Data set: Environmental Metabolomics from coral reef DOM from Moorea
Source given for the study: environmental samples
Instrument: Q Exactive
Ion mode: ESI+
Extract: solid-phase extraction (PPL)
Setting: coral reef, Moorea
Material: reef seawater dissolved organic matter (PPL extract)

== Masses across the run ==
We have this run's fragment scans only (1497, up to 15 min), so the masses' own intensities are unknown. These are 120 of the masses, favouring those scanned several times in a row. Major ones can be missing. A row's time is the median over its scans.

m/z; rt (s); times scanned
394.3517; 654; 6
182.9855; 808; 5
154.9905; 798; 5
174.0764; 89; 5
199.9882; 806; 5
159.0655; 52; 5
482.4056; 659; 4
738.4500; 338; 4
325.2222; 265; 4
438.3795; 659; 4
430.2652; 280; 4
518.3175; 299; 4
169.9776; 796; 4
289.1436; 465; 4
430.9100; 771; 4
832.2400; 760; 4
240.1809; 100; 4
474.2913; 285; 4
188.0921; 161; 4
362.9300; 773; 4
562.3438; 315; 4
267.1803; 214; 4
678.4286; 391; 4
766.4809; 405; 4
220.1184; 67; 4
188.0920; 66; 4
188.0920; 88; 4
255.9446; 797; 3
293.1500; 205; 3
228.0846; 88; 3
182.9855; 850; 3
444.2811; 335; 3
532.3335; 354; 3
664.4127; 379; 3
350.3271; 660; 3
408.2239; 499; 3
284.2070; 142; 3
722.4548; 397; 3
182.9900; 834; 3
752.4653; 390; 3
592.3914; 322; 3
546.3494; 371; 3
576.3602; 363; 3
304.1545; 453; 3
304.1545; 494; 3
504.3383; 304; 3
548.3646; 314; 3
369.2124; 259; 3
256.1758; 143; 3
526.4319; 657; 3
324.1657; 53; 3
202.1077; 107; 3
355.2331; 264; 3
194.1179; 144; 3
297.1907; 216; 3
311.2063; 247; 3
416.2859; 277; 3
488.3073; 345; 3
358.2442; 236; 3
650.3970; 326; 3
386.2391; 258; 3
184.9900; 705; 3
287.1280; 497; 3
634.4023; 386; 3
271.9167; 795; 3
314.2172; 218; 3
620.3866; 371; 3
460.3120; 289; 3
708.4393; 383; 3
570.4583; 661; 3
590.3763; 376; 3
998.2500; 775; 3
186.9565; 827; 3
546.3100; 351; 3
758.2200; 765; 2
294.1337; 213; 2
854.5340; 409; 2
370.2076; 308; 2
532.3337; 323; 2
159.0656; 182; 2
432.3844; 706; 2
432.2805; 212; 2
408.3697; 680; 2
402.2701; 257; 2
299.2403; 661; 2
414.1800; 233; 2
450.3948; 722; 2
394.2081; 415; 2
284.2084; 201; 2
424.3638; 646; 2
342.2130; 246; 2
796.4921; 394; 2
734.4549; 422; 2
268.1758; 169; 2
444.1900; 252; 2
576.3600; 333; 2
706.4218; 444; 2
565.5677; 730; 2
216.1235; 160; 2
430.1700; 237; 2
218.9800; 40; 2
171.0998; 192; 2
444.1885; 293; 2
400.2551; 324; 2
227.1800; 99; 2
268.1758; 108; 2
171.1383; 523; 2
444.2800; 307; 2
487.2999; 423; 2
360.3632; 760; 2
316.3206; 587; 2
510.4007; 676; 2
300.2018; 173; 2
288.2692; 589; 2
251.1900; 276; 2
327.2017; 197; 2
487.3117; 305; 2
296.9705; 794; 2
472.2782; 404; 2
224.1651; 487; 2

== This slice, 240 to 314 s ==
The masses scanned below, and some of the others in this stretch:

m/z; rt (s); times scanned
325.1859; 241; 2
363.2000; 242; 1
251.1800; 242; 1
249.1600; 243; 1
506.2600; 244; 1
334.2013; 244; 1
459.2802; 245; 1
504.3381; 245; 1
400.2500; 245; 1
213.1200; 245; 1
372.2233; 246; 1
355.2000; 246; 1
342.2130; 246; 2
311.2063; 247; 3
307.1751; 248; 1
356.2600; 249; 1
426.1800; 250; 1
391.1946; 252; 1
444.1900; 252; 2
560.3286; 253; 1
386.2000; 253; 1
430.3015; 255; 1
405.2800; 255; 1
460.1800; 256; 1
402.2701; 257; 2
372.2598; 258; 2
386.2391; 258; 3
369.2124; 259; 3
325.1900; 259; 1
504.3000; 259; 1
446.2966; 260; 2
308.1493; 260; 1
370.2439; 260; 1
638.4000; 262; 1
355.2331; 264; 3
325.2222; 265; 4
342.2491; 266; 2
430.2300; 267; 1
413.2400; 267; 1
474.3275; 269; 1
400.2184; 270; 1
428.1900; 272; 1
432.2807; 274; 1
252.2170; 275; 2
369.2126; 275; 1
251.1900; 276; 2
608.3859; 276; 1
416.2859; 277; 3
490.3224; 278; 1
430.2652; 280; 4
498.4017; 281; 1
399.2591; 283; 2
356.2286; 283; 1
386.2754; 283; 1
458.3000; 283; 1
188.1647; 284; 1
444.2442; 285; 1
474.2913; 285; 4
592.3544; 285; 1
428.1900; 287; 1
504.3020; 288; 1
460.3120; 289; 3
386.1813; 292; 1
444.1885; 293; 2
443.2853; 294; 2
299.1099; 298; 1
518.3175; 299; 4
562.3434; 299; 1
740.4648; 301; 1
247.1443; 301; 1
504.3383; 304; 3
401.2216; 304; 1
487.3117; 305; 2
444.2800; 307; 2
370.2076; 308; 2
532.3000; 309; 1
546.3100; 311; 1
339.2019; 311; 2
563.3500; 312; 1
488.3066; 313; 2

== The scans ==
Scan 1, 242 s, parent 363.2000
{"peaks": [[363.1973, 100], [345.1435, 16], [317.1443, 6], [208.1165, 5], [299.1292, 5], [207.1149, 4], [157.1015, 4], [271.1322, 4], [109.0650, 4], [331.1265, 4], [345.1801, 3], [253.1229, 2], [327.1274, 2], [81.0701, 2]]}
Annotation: The ion is C15H32NaO8+. This ion alone may not settle the call.

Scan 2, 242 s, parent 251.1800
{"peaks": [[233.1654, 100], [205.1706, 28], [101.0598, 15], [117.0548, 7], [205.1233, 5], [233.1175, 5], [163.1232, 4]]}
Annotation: No confident formula. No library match.

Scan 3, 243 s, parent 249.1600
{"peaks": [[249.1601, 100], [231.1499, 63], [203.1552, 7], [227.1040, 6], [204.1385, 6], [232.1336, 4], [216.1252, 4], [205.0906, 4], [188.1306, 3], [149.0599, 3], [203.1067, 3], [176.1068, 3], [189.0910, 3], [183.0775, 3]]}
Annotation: The ion is C14H21N2O2+.
Fragment ions:
- 249.1601 C14H21N2O2+ (precursor)
- 232.1336 C14H18NO2+ loss of NH3
- 231.1499 C14H19N2O+ loss of H2O
- 204.1385 C13H18NO+ loss of CH3NO
- 203.1552 C13H19N2+ loss of CH2O2
- 203.1067 C13H15O2+ loss of CH6N2
- 189.0910 C12H13O2+ loss of C2H8N2
- 176.1068 C11H14NO+ loss of C3H7NO
- 149.0599 C9H9O2+ loss of C5H12N2

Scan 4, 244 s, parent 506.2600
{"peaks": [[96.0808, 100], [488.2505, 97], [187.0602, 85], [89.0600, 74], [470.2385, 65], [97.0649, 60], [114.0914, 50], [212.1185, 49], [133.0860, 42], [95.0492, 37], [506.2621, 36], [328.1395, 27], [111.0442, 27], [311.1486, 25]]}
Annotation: C23H40NO11+; most likely C23H39NO11 as [M+H]+. No structure assigned.
Fragment ions:
- 506.2621 C23H40NO11+ (precursor)
- 488.2505 C23H38NO10+ loss of H2O
- 470.2385 C23H36NO9+ loss of 2 H2O
- 328.1395 C15H22NO7+ loss of C8H18O4
- 311.1486 C16H23O6+ loss of C7H17NO5
- 187.0602 C8H11O5+
- 114.0914 C6H12NO+
- 111.0442 C6H7O2+
- 97.0649 C6H9O+
- 96.0808 C6H10N+
- 95.0492 C6H7O+
- 89.0600 C4H9O2+

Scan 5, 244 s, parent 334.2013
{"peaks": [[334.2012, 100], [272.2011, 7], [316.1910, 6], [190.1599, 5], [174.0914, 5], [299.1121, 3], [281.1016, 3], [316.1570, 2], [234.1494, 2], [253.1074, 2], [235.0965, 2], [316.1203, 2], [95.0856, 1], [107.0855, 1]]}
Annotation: Best ion formula, uncertain: C19H28NO4+.
Fragment ions:
- 334.2012 C19H28NO4+ (precursor)
- 316.1910 C19H26NO3+ loss of H2O
- 272.2011 C18H26NO+ loss of CH2O3
- 235.0965 C13H15O4+ loss of C6H13N
- 234.1494 C14H20NO2+ loss of C5H8O2
- 190.1599 C13H20N+ loss of C6H8O4
- 174.0914 C11H12NO+ loss of C8H16O3
- 107.0855 C8H11+
- 95.0856 C7H11+

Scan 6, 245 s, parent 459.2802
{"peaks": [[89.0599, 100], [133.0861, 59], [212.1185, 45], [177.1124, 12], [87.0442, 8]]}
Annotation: [M+H]+ of C20H42O11, probably decaethylene glycol, OCCOCCOCCOCCOCCOCCOCCOCCOCCOCCO.
Fragment ions:
- 177.1124 C8H17O4+
- 89.0599 C4H9O2+
- 87.0442 C4H7O2+
Candidates for C20H42O11 [M+H]+, with the chance of each:
- 74% decaethylene glycol, OCCOCCOCCOCCOCCOCCOCCOCCOCCOCCO
- 26% not listed

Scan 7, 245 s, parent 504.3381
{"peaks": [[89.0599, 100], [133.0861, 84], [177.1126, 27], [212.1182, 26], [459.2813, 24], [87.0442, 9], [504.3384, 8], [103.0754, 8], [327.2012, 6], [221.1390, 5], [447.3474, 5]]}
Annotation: [M+NH4]+ of C22H46O11; best candidate, uncertain: CCOCCOCCOCCOCCOCCOCCOCCOCCOCCOCCO.
Fragment ions:
- 504.3384 C22H50NO11+ (precursor)
- 459.2813 C20H43O11+ loss of C2H7N
- 327.2012 C14H31O8+ loss of C8H19NO3
- 221.1390 C10H21O5+
- 177.1126 C8H17O4+
- 103.0754 C5H11O2+
- 89.0599 C4H9O2+
- 87.0442 C4H7O2+
Candidates for C22H46O11 [M+NH4]+, with the chance of each:
- 62% CCOCCOCCOCCOCCOCCOCCOCCOCCOCCOCCO
- 3% OCCOCCOCCOCCOCCCCOCCOCCOCCOCCOCCO
- 35% not listed

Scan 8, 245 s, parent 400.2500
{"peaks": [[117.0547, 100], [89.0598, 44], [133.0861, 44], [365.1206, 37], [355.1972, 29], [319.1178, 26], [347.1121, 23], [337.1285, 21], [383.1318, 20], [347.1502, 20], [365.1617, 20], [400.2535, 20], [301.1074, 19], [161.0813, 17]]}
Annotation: Low-mass fragments fit 161.0813 C7H13O4+, 117.0547 C5H9O3+, 89.0598 C4H9O2+. No confident formula. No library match.

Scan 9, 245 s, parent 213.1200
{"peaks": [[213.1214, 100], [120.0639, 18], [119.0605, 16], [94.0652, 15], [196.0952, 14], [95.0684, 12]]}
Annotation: No confident formula. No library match.

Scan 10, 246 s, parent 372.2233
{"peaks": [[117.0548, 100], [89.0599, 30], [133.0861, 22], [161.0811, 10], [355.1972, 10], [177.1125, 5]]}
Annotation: [M+NH4]+ of C15H30O9, probably COC(=O)COCCOCCOCCOCCOCCOCCO. Class: Carboxylic acids and derivatives.
Fragment ions:
- 355.1972 C15H31O9+ loss of NH3
- 177.1125 C8H17O4+ loss of C7H17NO5
- 161.0811 C7H13O4+
- 117.0548 C5H9O3+
- 89.0599 C4H9O2+
Candidates for C15H30O9 [M+NH4]+, with the chance of each:
- 73% COC(=O)COCCOCCOCCOCCOCCOCCO
- 5% O=C(O)CCOCCOCCOCCOCCOCCOCCO
- 22% not listed

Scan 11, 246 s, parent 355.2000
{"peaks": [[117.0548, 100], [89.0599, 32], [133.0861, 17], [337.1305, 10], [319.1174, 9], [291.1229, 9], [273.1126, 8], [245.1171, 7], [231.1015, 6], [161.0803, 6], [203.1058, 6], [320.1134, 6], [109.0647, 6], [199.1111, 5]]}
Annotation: Low-mass fragments fit 117.0548 C5H9O3+, 109.0647 C7H9O+, 89.0599 C4H9O2+. No confident formula. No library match.

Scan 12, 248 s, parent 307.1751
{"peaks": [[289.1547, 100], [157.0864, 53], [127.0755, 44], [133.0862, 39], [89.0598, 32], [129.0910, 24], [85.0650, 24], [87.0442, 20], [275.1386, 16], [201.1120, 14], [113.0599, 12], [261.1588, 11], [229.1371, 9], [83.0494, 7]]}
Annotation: Low-mass fragments fit 157.0864 C8H13O3+, 129.0910 C7H13O2+, 127.0755 C7H11O2+, 113.0599 C6H9O2+, 89.0598 C4H9O2+, 87.0442 C4H7O2+, 85.0650 C5H9O+, 83.0494 C5H7O+. No confident formula. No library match.

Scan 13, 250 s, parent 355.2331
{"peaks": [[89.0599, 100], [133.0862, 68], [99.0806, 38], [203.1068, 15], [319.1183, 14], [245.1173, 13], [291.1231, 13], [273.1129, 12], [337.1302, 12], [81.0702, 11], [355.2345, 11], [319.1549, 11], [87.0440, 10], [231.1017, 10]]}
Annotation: C16H35O8+; most likely C16H34O8 as [M+H]+. No structure assigned.
Fragment ions:
- 355.2345 C16H35O8+ (precursor)
- 99.0806 C6H11O+
- 89.0599 C4H9O2+
- 87.0440 C4H7O2+
- 81.0702 C6H9+

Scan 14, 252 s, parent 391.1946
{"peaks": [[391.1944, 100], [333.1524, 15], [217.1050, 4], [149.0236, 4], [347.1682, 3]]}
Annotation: C16H32NaO9+; most likely C16H32O9 as [M+Na]+. No structure assigned. This ion alone may not settle the call.
Fragment ions:
- 391.1944 C16H32NaO9+ (precursor)
- 347.1682 C14H28NaO8+ loss of C2H4O
- 333.1524 C13H26NaO8+ loss of C3H6O
- 217.1050 C8H18NaO5+ loss of C8H14O4
- 149.0236 C8H5O3+

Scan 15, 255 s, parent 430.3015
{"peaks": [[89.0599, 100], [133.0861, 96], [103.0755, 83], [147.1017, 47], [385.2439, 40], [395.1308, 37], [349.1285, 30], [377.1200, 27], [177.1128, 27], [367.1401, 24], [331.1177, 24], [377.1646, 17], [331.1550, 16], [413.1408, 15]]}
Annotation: C19H44NO9+; most likely C19H40O9 as [M+NH4]+. No structure assigned.
Fragment ions:
- 385.2439 C17H37O9+ loss of C2H7N
- 177.1128 C8H17O4+
- 147.1017 C7H15O3+
- 103.0755 C5H11O2+
- 89.0599 C4H9O2+

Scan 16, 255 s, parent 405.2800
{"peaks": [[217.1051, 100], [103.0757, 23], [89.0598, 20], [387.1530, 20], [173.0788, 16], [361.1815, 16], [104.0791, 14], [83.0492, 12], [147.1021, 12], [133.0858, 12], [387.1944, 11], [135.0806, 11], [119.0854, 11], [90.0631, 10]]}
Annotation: Low-mass fragments fit 147.1021 C7H15O3+, 135.0806 C9H11O+, 119.0854 C9H11+, 103.0757 C5H11O2+, 89.0598 C4H9O2+, 83.0492 C5H7O+. No confident formula. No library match.

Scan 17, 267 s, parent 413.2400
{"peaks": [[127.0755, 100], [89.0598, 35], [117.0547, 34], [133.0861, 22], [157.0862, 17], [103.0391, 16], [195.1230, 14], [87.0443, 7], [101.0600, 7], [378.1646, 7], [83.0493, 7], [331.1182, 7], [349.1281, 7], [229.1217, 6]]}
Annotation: Low-mass fragments fit 157.0862 C8H13O3+, 127.0755 C7H11O2+, 117.0547 C5H9O3+, 103.0391 C4H7O3+, 101.0600 C5H9O2+, 89.0598 C4H9O2+, 87.0443 C4H7O2+, 83.0493 C5H7O+. Formula candidates: C19H33N4O6+ 0.36. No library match.

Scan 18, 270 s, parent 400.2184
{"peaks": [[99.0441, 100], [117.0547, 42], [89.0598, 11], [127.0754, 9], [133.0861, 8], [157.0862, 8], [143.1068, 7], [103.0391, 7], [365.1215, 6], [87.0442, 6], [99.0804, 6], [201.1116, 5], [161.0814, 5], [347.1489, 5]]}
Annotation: C16H34NO10+; most likely C16H30O10 as [M+NH4]+. No structure assigned.
Fragment ions:
- 201.1116 C10H17O4+
- 161.0814 C7H13O4+
- 157.0862 C8H13O3+
- 143.1068 C8H15O2+
- 127.0754 C7H11O2+
- 117.0547 C5H9O3+
- 103.0391 C4H7O3+
- 99.0804 C6H11O+
- 99.0441 C5H7O2+
- 89.0598 C4H9O2+
- 87.0442 C4H7O2+
Candidates for C16H30O10 [M+NH4]+, with the chance of each:
- 10% O=C(O)CCOCCOCCOCCOCCOCCOCCC(=O)O
- 90% not listed

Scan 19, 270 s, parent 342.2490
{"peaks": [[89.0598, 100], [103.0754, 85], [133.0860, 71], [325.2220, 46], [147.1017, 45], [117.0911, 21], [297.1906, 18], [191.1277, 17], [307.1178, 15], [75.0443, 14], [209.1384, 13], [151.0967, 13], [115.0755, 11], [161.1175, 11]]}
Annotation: C15H36NO7+; most likely C15H32O7 as [M+NH4]+. No structure assigned. Class: Organooxygen compounds.
Fragment ions:
- 325.2220 C15H33O7+ loss of NH3
- 297.1906 C13H29O7+ loss of C2H7N
- 209.1384 C9H21O5+ loss of C6H15NO2
- 161.1175 C8H17O3+
- 151.0967 C6H15O4+ loss of C9H21NO3
- 147.1017 C7H15O3+
- 117.0911 C6H13O2+
- 115.0755 C6H11O2+
- 103.0754 C5H11O2+
- 89.0598 C4H9O2+
- 75.0443 C3H7O2+

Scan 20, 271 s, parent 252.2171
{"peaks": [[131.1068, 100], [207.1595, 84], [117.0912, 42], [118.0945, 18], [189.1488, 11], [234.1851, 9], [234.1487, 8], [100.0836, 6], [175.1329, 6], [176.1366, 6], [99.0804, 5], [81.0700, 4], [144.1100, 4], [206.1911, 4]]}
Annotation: C12H30NO4+; most likely C12H26O4 as [M+NH4]+. No structure assigned.
Fragment ions:
- 207.1595 C10H23O4+ loss of C2H7N
- 189.1488 C10H21O3+
- 175.1329 C9H19O3+
- 131.1068 C7H15O2+
- 117.0912 C6H13O2+
- 99.0804 C6H11O+
- 81.0700 C6H9+

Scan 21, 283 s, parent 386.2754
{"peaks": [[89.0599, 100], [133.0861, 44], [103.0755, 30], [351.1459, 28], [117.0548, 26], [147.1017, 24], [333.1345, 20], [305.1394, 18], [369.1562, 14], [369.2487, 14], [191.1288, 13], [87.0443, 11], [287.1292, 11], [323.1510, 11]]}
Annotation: C17H40NO8+; most likely C17H36O8 as [M+NH4]+. No structure assigned.
Fragment ions:
- 369.2487 C17H37O8+ loss of NH3
- 191.1288 C9H19O4+
- 147.1017 C7H15O3+
- 117.0548 C5H9O3+
- 103.0755 C5H11O2+
- 89.0599 C4H9O2+
- 87.0443 C4H7O2+

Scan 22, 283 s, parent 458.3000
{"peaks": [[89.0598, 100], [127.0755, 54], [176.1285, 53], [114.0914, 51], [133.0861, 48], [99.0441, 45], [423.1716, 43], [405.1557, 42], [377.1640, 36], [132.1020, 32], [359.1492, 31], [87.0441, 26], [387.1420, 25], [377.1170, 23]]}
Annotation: The ion is C24H41N3NaO4+. This ion alone may not settle the call.
Fragment ions:
- 176.1285 C8H18NO3+
- 132.1020 C6H14NO2+
- 127.0755 C7H11O2+
- 114.0914 C6H12NO+
- 99.0441 C5H7O2+
- 87.0441 C4H7O2+

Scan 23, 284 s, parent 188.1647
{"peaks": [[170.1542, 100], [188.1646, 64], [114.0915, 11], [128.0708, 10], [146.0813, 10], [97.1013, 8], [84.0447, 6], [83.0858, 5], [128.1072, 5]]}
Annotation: C10H22NO2+; most likely C10H21NO2 as [M+H]+. No structure assigned.
Fragment ions:
- 188.1646 C10H22NO2+ (precursor)
- 170.1542 C10H20NO+ loss of H2O
- 128.1072 C7H14NO+ loss of C3H8O
- 114.0915 C6H12NO+ loss of C4H10O
- 97.1013 C7H13+ loss of C3H9NO2
- 84.0447 C4H6NO+
- 83.0858 C6H11+ loss of C4H11NO2

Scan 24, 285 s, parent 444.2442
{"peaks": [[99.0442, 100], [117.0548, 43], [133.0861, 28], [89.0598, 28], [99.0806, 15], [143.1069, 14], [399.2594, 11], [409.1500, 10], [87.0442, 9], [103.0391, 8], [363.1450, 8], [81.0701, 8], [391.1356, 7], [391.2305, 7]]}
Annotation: C18H38NO11+; most likely C18H34O11 as [M+NH4]+. No structure assigned.
Fragment ions:
- 143.1069 C8H15O2+
- 117.0548 C5H9O3+
- 103.0391 C4H7O3+
- 99.0806 C6H11O+
- 99.0442 C5H7O2+
- 89.0598 C4H9O2+
- 87.0442 C4H7O2+
- 81.0701 C6H9+
Candidates for C18H34O11 [M+NH4]+, with the chance of each:
- 12% O=C(O)CCOCCOCCOCCOCCOCCOCCOCCC(=O)O
- 88% not listed

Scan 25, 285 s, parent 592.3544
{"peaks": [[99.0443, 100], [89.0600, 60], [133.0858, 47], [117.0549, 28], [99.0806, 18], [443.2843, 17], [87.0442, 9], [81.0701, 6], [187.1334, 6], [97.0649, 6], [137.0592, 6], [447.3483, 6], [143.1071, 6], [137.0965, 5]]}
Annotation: C25H54NO14+; most likely C25H50O14 as [M+NH4]+. No structure assigned.
Fragment ions:
- 187.1334 C10H19O3+
- 143.1071 C8H15O2+
- 137.0965 C9H13O+
- 137.0592 C8H9O2+
- 117.0549 C5H9O3+
- 99.0806 C6H11O+
- 99.0443 C5H7O2+
- 97.0649 C6H9O+
- 89.0600 C4H9O2+
- 87.0442 C4H7O2+
- 81.0701 C6H9+
Candidates for C25H50O14 [M+NH4]+, with the chance of each:
- 9% O=C(O)CCOCCOCCOCCOCCOCCOCCOCCOCCOCCOCCOCCO
- 4% COC(=O)COCCOCCOCCOCCOCCOCCOCCOCCOCCOCCOCCO
- 3% O=C(CCOCCOCCOCCOCCOCCOCCO)OCCOCCOCCOCCOCCO (in silico)
- 84% not listed

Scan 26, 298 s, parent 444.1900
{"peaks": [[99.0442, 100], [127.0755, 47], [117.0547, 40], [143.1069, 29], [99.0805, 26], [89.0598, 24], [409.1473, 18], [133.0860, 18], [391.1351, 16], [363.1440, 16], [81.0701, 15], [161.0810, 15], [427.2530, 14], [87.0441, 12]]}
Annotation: Formula candidates: C19H31N3O7P+ 0.76. The first would be C19H30N3O7P as [M+H]+. Under C19H31N3O7P+: assigned product ions: 161.0810 C7H13O4+, 143.1069 C8H15O2+, 127.0755 C7H11O2+, 117.0547 C5H9O3+, 99.0805 C6H11O+, 99.0442 C5H7O2+, 89.0598 C4H9O2+, 87.0441 C4H7O2+, 81.0701 C6H9+. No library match.

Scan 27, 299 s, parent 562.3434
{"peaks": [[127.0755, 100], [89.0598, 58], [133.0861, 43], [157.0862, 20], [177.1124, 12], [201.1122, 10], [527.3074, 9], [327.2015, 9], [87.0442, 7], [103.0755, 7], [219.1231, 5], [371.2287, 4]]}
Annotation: C24H52NO13+; most likely C24H48O13 as [M+NH4]+. No structure assigned. A better scan would help confirm this.
Fragment ions:
- 527.3074 C24H47O12+ loss of H2O + NH3
- 371.2287 C16H35O9+ loss of C8H17NO4
- 327.2015 C14H31O8+
- 219.1231 C10H19O5+
- 201.1122 C10H17O4+
- 177.1124 C8H17O4+
- 157.0862 C8H13O3+
- 127.0755 C7H11O2+
- 103.0755 C5H11O2+
- 89.0598 C4H9O2+
- 87.0442 C4H7O2+
Candidates for C24H48O13 [M+NH4]+, with the chance of each:
- 34% COC(=O)CCOCCOCCOCCOCCOCCOCCOCCOCCOCCOCCO
- 66% not listed

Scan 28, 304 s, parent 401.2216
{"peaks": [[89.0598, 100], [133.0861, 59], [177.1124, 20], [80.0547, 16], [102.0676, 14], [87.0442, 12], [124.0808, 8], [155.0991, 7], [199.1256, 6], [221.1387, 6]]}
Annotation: C16H34NO10+; most likely C16H30O10 as [M+NH4]+. No structure assigned. What was isolated is the M+1 isotope of that ion.

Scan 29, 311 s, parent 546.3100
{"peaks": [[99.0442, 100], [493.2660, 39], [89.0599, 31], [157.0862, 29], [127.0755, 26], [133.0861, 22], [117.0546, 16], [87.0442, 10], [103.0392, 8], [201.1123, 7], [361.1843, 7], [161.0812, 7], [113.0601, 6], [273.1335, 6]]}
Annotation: Low-mass fragments fit 161.0812 C7H13O4+, 157.0862 C8H13O3+, 127.0755 C7H11O2+, 117.0546 C5H9O3+, 113.0601 C6H9O2+, 103.0392 C4H7O3+, 99.0442 C5H7O2+, 89.0599 C4H9O2+, 87.0442 C4H7O2+. No confident formula. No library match.

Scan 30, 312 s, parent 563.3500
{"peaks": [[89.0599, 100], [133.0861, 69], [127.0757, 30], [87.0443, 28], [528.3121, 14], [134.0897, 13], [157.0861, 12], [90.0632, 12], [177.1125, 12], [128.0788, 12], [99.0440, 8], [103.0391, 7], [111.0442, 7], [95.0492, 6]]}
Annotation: Precursor loses H2O + NH3 to 528.3121. Low-mass fragments fit 157.0861 C8H13O3+, 127.0757 C7H11O2+, 111.0442 C6H7O2+, 103.0391 C4H7O3+, 99.0440 C5H7O2+, 95.0492 C6H7O+, 89.0599 C4H9O2+, 87.0443 C4H7O2+. No confident formula. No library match.

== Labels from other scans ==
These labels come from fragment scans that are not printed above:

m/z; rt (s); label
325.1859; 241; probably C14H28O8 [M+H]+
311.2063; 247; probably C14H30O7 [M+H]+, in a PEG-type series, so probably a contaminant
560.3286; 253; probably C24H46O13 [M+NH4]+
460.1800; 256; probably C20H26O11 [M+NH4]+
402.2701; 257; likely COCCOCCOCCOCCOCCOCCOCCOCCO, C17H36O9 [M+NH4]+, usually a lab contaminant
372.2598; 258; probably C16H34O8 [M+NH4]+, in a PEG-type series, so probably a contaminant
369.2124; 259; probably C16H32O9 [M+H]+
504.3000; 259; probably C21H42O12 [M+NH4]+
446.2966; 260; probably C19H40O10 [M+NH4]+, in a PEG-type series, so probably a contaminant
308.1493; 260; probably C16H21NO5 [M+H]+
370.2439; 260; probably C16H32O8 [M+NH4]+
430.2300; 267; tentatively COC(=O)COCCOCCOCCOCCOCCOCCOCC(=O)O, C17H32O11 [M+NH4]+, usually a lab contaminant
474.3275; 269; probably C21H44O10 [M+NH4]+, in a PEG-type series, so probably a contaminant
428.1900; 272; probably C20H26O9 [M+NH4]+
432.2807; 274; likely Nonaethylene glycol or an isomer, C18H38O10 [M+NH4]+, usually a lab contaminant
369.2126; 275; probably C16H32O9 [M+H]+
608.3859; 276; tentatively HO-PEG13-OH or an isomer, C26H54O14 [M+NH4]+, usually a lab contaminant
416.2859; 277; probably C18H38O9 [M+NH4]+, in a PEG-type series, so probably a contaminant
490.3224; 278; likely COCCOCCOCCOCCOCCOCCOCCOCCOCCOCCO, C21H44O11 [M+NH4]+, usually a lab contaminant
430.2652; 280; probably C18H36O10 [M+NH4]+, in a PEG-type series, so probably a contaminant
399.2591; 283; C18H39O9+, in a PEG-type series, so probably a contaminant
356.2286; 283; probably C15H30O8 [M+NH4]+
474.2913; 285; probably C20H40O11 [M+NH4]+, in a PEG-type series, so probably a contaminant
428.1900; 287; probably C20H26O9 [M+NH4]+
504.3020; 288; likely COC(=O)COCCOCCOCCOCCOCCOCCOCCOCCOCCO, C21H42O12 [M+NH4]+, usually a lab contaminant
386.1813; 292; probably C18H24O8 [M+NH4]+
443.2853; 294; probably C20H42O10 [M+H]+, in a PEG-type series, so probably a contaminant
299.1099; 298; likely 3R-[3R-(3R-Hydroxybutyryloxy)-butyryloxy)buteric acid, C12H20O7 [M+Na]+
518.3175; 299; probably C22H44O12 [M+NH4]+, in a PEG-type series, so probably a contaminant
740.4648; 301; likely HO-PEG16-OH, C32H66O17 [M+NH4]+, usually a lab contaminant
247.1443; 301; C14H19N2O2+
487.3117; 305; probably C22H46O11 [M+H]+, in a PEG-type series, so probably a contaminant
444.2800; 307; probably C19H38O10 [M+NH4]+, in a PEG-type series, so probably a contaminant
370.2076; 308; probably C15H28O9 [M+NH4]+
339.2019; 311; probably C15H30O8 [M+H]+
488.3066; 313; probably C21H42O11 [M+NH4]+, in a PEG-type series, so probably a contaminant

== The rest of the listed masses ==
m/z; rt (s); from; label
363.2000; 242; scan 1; probably C15H32NaO8+
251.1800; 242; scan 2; unlabelled
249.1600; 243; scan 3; C14H21N2O2+
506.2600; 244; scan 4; probably C23H39NO11 [M+H]+
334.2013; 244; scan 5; tentatively C19H28NO4+
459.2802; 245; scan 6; likely decaethylene glycol, C20H42O11 [M+H]+, usually a lab contaminant
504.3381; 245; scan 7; tentatively CCOCCOCCOCCOCCOCCOCCOCCOCCOCCOCCO, C22H46O11 [M+NH4]+, usually a lab contaminant
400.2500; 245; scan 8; unlabelled
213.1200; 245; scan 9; unlabelled
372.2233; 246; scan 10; likely COC(=O)COCCOCCOCCOCCOCCOCCO, C15H30O9 [M+NH4]+, usually a lab contaminant
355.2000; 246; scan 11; unlabelled
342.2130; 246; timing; probably [M+NH4]+ of the molecule that gives 325.1859 (C14H28O8)
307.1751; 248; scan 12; unlabelled
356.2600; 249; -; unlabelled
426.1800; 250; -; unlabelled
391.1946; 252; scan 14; probably C16H32O9 [M+Na]+
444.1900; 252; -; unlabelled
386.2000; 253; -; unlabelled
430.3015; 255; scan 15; probably C19H40O9 [M+NH4]+, in a PEG-type series, so probably a contaminant
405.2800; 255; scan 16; unlabelled
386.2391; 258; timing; probably [M+NH4]+ of the molecule that gives 369.2124 (C16H32O9)
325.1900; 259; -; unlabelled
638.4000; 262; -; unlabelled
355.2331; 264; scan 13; probably C16H34O8 [M+H]+, in a PEG-type series, so probably a contaminant
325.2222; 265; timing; probably [M+H]+ of the molecule that gives 342.2491 (C15H32O7), in a PEG-type series, so probably a contaminant
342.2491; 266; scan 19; probably C15H32O7 [M+NH4]+, in a PEG-type series, so probably a contaminant
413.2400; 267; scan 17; unlabelled
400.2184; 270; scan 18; probably C16H30O10 [M+NH4]+
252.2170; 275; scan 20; probably C12H26O4 [M+NH4]+
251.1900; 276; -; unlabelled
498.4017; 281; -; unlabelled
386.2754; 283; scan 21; probably C17H36O8 [M+NH4]+, in a PEG-type series, so probably a contaminant
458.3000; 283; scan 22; probably C24H41N3NaO4+
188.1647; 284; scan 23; probably C10H21NO2 [M+H]+
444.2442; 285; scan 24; probably C18H34O11 [M+NH4]+
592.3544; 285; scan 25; probably C25H50O14 [M+NH4]+
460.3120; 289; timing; probably [M+NH4]+ of the molecule that gives 443.2853 (C20H42O10), in a PEG-type series, so probably a contaminant
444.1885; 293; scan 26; unlabelled
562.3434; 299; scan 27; probably C24H48O13 [M+NH4]+, in a PEG-type series, so probably a contaminant
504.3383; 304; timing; probably [M+NH4]+ of the molecule that gives 487.3117 (C22H46O11), in a PEG-type series, so probably a contaminant
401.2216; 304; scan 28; perhaps an isotope peak of C16H34NO10+
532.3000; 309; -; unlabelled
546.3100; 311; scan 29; unlabelled
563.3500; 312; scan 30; unlabelled

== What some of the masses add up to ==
- At 241 s, 2 masses probably come from one molecule, C14H28O8: 325.1859 [M+H]+ and 342.2130 [M+NH4]+.
- At 259 s, 2 masses probably come from one molecule, C16H32O9: 369.2124 [M+H]+ and 386.2391 [M+NH4]+.
- At 266 s, 2 masses probably come from one molecule, C15H32O7, in a PEG-type series, so probably a contaminant: 342.2491 [M+NH4]+ and 325.2222 [M+H]+.
- At 294 s, 2 masses probably come from one molecule, C20H42O10, in a PEG-type series, so probably a contaminant: 443.2853 [M+H]+ and 460.3120 [M+NH4]+.
- At 305 s, 2 masses probably come from one molecule, C22H46O11, in a PEG-type series, so probably a contaminant: 487.3117 [M+H]+ and 504.3383 [M+NH4]+.